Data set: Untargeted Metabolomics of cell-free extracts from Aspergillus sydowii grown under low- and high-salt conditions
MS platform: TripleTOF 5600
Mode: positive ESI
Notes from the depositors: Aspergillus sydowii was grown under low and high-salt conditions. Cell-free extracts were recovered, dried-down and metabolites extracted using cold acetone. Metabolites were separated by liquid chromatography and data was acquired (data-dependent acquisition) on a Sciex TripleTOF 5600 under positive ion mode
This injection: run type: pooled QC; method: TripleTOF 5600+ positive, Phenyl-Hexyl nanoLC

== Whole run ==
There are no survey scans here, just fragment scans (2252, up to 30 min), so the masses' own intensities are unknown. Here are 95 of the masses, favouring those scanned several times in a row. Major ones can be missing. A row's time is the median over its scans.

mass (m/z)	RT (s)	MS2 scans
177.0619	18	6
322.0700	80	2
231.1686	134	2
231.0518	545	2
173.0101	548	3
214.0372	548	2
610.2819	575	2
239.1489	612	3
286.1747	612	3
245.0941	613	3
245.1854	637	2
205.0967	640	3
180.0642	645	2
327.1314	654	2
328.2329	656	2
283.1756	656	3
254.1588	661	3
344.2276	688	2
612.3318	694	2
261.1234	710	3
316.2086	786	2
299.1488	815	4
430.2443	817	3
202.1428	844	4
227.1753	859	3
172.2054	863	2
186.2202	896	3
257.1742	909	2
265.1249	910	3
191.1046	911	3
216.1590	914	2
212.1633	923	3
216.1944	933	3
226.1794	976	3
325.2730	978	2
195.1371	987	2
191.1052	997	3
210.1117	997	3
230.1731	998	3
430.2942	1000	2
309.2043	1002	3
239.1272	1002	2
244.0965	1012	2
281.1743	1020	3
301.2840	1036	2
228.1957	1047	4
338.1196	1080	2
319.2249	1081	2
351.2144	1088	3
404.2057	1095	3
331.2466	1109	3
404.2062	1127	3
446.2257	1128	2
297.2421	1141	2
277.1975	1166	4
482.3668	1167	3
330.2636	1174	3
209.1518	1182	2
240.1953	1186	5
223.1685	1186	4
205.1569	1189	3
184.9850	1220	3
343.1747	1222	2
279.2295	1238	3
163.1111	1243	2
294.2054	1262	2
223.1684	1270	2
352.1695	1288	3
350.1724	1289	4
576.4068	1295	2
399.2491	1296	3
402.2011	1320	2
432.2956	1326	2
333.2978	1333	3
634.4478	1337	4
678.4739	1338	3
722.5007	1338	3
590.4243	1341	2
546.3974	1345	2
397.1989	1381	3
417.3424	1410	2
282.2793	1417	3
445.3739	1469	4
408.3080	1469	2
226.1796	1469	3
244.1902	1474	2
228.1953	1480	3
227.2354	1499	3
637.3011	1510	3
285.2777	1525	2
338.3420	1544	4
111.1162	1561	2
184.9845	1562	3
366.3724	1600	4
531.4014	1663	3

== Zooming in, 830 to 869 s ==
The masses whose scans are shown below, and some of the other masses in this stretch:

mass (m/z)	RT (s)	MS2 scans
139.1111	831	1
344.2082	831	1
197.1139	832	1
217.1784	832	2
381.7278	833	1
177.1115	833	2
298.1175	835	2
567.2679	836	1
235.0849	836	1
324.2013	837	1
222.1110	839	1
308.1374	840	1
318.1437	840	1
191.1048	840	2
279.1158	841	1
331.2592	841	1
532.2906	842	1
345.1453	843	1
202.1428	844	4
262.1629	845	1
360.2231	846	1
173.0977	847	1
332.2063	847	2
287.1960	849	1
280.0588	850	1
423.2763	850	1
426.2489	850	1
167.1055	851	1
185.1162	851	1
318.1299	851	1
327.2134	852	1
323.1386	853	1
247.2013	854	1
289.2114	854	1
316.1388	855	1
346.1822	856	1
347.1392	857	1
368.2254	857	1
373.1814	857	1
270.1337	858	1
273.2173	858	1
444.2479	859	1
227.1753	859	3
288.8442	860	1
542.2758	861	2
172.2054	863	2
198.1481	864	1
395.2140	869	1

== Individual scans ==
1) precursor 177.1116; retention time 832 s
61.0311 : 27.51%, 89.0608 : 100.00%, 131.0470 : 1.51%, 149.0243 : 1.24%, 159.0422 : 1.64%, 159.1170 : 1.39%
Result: Ion formula C8H17O4+; adduct and structure open.
Peaks:
- 89.0608 C4H9O2+ (C4H8O2 lost)

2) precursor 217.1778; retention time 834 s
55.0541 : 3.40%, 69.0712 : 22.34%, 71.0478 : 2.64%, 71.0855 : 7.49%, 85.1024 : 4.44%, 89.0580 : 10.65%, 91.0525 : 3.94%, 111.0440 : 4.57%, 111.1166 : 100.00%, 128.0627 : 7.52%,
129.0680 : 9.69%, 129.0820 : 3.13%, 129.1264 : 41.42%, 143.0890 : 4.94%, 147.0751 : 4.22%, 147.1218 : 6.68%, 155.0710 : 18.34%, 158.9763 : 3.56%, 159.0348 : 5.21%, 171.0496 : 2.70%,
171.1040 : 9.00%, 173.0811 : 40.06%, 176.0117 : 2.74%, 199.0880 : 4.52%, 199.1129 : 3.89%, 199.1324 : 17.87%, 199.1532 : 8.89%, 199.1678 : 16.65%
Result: Ion C12H25O3+, likely [M+H]+ of C12H24O3; structure open.
Candidates for C12H24O3 [M+H]+, with the chance of each:
- CC(C)C(=O)OCC(C)(C)C(O)C(C)C (0.20)
- 3-hydroxy-2,4,4-trimethylpentyl 2-methylpropanoate, CC(C)C(=O)OCC(C)C(O)C(C)(C)C (0.03)
- Propanoic acid, 2-methyl-, 2-ethyl-3-hydroxyhexyl ester, CCCC(O)C(CC)COC(=O)C(C)C (0.03)
- other (0.74)
Peaks:
- 69.0712 C5H9+
- 71.0855 C5H11+
- 85.1024 C6H13+
- 111.1166 C8H15+
- 129.1264 C8H17O+ (C4H8O2 lost)
- 199.1678 C12H23O2+ (H2O lost)

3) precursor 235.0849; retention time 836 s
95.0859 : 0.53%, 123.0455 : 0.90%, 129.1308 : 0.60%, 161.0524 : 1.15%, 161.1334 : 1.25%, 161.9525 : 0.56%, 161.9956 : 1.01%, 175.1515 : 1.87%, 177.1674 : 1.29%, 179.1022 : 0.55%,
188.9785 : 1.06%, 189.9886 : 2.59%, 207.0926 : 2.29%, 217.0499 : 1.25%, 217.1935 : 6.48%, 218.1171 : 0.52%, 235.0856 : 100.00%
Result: Fragments with one fitting formula: 95.0859 C7H11+. No formula scored well. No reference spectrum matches.

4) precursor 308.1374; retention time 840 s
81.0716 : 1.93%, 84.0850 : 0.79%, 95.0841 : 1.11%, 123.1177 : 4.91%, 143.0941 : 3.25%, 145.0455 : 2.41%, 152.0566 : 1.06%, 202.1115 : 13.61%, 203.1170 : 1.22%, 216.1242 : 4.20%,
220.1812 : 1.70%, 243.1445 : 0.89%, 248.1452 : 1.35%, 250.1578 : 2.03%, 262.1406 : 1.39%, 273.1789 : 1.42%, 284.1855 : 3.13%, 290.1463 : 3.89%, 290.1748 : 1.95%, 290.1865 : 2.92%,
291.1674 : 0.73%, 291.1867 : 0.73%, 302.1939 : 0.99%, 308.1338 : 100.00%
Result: Fragments with one fitting formula: 123.1177 C9H15+. Candidate ion formulas, none certain: C18H18N3O2+ 0.11. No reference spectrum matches.

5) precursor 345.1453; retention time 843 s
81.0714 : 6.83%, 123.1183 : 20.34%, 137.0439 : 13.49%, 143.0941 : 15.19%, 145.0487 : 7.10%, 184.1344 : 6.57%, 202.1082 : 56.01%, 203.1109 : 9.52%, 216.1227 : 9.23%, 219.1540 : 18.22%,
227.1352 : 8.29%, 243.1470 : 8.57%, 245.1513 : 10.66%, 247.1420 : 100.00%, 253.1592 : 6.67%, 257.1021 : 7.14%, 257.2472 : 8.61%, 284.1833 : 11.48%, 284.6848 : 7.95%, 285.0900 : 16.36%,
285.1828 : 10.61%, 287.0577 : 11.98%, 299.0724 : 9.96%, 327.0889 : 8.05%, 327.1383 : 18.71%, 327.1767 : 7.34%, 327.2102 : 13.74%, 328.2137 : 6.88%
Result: Candidate ion formulas, none certain: C15H25N2O5S+ 0.17. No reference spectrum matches.

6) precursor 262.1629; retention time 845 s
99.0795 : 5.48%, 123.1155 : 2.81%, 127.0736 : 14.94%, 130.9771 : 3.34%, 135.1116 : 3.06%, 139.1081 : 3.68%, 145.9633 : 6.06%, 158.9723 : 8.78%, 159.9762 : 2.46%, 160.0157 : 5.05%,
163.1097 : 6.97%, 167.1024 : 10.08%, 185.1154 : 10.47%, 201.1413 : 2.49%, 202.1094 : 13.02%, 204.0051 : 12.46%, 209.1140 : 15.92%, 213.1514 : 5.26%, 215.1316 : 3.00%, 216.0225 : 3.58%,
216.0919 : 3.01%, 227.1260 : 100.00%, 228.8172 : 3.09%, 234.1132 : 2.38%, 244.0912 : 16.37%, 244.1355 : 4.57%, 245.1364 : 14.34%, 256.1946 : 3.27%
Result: Best ion formula, uncertain: C12H24NO5+.
Peaks:
- 99.0795 C6H11O+
- 227.1260 C12H19O4+ (H2O + NH3 lost)
- 245.1364 C12H21O5+ (NH3 lost)

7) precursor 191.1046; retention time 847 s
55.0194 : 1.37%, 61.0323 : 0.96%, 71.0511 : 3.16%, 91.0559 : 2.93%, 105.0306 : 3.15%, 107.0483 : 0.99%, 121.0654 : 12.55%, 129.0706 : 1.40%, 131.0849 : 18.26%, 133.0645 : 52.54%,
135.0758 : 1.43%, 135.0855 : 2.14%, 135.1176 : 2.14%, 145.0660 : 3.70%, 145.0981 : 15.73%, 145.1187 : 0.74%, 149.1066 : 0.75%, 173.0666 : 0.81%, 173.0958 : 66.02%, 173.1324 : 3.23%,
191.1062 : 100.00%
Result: Ion formula C12H15O2+; adduct and structure open.
Peaks:
- 121.0654 C8H9O+ (C4H6O lost)
- 131.0849 C10H11+ (C2H4O2 lost)
- 133.0645 C9H9O+ (C3H6O lost)
- 145.0660 C10H9O+ (C2H6O lost)
- 173.0958 C12H13O+ (H2O lost)
- 191.1062 C12H15O2+ (precursor)

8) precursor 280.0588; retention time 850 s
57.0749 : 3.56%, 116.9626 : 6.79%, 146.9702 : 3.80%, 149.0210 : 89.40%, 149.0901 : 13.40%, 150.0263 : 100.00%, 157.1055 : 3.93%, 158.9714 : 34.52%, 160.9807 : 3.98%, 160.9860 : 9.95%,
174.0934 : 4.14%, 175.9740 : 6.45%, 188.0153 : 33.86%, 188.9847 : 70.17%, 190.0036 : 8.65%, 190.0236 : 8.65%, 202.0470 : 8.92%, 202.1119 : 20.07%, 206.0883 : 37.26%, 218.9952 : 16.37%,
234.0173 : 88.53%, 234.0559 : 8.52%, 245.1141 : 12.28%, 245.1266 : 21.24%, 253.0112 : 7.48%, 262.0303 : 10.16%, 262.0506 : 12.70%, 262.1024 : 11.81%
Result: Neutral losses: H2O to 262.0506, C2H6O to 234.0173. Candidate ion formulas, none certain: C8H14N3O6S+ 0.53. If right, neutral C8H13N3O6S, [M+H]+. Under C8H14N3O6S+: peaks explained: 262.0506 C8H12N3O5S+, 234.0559 C7H12N3O4S+, 234.0173 C6H8N3O5S+, 218.9952 C7H7O6S+, 202.0470 C6H8N3O5+, 188.9847 C6H5O5S+. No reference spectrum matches.

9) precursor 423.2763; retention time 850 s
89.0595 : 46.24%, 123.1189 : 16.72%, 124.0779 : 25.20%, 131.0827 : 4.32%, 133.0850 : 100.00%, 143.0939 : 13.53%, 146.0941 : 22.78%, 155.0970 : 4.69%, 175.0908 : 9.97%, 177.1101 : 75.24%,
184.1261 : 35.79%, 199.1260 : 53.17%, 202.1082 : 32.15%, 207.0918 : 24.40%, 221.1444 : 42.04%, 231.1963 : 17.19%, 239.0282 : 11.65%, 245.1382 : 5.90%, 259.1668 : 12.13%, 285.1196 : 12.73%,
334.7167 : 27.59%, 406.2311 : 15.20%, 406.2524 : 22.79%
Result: Neutral losses: NH3 to 406.2524. Fragments with one fitting formula: 89.0595 C4H9O2+. No formula scored well. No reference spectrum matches.

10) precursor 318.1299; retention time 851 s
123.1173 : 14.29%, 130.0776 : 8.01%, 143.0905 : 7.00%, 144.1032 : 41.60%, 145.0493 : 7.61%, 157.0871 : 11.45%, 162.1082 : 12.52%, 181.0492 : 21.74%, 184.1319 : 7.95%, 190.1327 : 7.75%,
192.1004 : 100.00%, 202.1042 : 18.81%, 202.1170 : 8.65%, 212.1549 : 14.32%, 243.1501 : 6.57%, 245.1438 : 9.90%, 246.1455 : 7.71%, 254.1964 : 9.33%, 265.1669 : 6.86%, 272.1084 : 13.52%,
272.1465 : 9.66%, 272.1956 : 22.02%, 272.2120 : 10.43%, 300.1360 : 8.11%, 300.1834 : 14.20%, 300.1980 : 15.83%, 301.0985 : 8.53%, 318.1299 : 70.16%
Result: Best ion formula, uncertain: C15H21NNaO5+.
Peaks:
- 123.1173 C9H15+
- 144.1032 C7H14NO2+
- 145.0493 C6H9O4+
- 157.0871 C8H13O3+
- 181.0492 C9H9O4+
- 202.1042 C7H17NNaO4+
- 246.1455 C13H21NNaO2+ (C2O3 lost)
- 318.1299 C15H21NNaO5+ (precursor)

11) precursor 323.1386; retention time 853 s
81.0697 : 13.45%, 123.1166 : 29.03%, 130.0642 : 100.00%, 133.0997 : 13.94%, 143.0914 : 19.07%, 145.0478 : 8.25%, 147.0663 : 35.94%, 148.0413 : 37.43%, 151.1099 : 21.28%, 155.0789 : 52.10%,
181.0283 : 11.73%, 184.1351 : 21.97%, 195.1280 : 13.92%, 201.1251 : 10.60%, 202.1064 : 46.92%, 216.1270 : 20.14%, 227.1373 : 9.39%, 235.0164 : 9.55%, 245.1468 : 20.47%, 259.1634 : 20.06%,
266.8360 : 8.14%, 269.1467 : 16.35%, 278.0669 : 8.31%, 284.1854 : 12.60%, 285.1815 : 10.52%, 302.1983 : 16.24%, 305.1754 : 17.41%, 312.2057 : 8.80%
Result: Fragments with one fitting formula: 143.0914 C5H11N4O+, 123.1166 C9H15+, 81.0697 C6H9+. No formula scored well. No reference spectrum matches.

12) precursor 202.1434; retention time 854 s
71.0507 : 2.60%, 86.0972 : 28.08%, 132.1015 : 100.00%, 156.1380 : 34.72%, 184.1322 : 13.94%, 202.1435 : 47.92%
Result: Ion formula C10H20NO3+; adduct and structure open. Likely class: Carboxylic acids and derivatives.
Peaks:
- 86.0972 C5H12N+
- 132.1015 C6H14NO2+ (C4H6O lost)
- 156.1380 C9H18NO+ (CH2O2 lost)
- 184.1322 C10H18NO2+ (H2O lost)
- 202.1435 C10H20NO3+ (precursor)

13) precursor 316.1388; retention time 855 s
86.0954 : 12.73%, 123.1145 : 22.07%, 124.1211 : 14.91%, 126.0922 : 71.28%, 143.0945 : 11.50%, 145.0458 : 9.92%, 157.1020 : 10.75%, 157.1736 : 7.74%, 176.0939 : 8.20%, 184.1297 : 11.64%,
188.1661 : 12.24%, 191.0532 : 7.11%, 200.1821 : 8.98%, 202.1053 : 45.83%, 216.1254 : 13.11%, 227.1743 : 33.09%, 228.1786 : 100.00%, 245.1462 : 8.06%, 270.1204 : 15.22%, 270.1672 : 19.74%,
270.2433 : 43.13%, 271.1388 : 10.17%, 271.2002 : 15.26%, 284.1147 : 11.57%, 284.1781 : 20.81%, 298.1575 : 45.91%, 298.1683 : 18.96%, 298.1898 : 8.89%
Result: Neutral losses: CH4O to 284.1147. Fragments with one fitting formula: 157.1020 C12H13+, 126.0922 C7H12NO+, 86.0954 C5H12N+. No formula scored well. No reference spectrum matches.

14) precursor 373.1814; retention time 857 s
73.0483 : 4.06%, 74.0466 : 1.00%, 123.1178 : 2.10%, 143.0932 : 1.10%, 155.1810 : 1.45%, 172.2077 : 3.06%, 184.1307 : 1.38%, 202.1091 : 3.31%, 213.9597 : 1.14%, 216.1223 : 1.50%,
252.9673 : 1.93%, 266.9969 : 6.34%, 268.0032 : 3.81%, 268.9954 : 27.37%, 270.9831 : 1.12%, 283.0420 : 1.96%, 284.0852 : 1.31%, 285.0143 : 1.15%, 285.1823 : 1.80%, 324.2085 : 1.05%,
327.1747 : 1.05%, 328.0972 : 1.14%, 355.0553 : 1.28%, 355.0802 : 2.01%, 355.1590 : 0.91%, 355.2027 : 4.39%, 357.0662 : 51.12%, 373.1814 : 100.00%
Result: Best ion formula, uncertain: C16H30NaO8+. This ion alone may not settle the call.

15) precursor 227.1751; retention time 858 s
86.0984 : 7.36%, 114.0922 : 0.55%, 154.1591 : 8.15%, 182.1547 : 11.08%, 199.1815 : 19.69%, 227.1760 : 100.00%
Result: Ion formula C12H23N2O2+; adduct and structure open. May be an in-source fragment.
Peaks:
- 154.1591 C10H20N+ (C2H3NO2 lost)
- 182.1547 C11H20NO+ (CH3NO lost)
- 199.1815 C11H23N2O+ (CO lost)
- 227.1760 C12H23N2O2+ (precursor)

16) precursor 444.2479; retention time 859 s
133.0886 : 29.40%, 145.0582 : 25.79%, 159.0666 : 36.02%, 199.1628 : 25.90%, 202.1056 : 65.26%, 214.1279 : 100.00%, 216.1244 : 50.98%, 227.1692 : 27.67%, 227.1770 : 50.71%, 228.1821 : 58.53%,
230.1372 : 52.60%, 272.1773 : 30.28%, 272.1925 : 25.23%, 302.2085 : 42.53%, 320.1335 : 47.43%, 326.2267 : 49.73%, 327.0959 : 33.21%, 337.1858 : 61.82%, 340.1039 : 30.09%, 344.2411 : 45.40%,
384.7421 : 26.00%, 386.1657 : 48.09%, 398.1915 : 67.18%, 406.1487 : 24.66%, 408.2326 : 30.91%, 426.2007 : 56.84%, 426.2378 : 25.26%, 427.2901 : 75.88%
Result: Neutral losses: H2O to 426.2378. No formula scored well. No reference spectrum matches.

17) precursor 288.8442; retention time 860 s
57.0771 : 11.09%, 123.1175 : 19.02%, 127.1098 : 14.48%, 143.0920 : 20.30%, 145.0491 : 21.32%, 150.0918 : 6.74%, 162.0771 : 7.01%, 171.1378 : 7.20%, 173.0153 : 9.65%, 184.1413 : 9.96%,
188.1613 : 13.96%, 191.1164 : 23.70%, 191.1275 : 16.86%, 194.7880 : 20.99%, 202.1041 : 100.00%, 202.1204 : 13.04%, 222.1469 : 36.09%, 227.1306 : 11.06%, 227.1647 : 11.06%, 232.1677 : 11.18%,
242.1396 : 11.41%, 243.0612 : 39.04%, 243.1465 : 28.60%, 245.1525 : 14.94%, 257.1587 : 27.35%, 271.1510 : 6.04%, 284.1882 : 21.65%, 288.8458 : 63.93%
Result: No formula scored well. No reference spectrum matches.

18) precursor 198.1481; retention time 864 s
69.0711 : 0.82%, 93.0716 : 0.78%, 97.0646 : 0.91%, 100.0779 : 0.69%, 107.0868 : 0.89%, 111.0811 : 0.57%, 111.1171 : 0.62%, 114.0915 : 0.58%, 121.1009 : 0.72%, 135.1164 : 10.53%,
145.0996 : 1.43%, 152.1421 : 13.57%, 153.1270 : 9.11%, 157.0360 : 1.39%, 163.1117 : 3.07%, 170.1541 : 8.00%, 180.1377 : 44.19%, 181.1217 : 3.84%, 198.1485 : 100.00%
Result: Ion formula C11H20NO2+; adduct and structure open.
Candidates for C11H19NO2 [M+H]+, with the chance of each:
- azacyclododecane-2,12-dione, O=C1CCCCCCCCCC(=O)N1 (0.15)
- other (0.85)
Peaks:
- 135.1164 C10H15+ (CH5NO2 lost)
- 152.1421 C10H18N+ (CH2O2 lost)
- 153.1270 C10H17O+ (CH3NO lost)
- 163.1117 C11H15O+ (H2O + NH3 lost)
- 170.1541 C10H20NO+ (CO lost)
- 180.1377 C11H18NO+ (H2O lost)
- 181.1217 C11H17O2+ (NH3 lost)
- 198.1485 C11H20NO2+ (precursor)

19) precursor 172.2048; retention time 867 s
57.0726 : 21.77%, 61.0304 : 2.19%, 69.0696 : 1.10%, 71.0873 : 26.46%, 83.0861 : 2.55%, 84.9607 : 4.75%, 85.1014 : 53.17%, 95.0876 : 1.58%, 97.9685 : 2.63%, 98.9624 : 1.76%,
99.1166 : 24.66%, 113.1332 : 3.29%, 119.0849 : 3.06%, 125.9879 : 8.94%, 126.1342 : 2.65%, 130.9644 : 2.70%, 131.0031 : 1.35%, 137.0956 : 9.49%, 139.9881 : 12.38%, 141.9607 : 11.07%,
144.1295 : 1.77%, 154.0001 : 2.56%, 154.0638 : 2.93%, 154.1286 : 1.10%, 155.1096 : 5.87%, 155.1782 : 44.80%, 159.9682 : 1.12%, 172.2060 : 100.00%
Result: Ion formula C11H26N+; adduct and structure open.
Peaks:
- 83.0861 C6H11+
- 85.1014 C6H13+ (C5H13N lost)
- 99.1166 C7H15+ (C4H11N lost)
- 113.1332 C8H17+ (C3H9N lost)
- 155.1782 C11H23+ (NH3 lost)
- 172.2060 C11H26N+ (precursor)

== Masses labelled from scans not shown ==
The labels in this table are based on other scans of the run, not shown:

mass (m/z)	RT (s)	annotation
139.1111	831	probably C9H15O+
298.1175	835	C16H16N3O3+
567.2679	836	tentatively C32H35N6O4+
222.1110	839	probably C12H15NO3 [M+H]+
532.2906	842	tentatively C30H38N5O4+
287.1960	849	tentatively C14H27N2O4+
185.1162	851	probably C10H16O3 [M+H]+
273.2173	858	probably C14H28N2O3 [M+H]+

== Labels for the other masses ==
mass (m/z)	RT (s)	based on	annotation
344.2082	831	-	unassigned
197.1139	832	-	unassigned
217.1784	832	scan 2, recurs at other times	probably C12H24O3 [M+H]+ (perhaps background, or a peak's tail)
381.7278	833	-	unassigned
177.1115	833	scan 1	C8H17O4+
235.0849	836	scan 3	unassigned
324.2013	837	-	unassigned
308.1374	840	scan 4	unassigned
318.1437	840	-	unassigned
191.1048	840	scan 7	C12H15O2+
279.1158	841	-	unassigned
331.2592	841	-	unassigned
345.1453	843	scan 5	unassigned
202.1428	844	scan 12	C10H20NO3+
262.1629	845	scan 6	tentatively C12H24NO5+
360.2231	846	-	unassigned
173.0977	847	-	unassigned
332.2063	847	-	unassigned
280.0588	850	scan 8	unassigned
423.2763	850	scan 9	unassigned
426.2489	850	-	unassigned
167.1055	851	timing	probably [M+H-H2O]+ of the molecule that gives 185.1162 (C10H16O3)
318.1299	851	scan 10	tentatively C15H21NNaO5+
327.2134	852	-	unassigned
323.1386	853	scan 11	unassigned
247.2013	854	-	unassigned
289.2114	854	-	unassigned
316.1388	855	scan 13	unassigned
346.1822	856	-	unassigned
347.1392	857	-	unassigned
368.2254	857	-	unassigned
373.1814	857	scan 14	tentatively C16H30NaO8+
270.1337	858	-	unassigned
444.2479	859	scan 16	unassigned
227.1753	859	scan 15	C12H23N2O2+
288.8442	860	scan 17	unassigned
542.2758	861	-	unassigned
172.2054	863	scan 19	C11H26N+
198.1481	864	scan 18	C11H20NO2+
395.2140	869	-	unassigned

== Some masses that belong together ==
- At 851 s, 2 masses probably come from one molecule, C10H16O3: 185.1162 [M+H]+ and 167.1055 [M+H-H2O]+.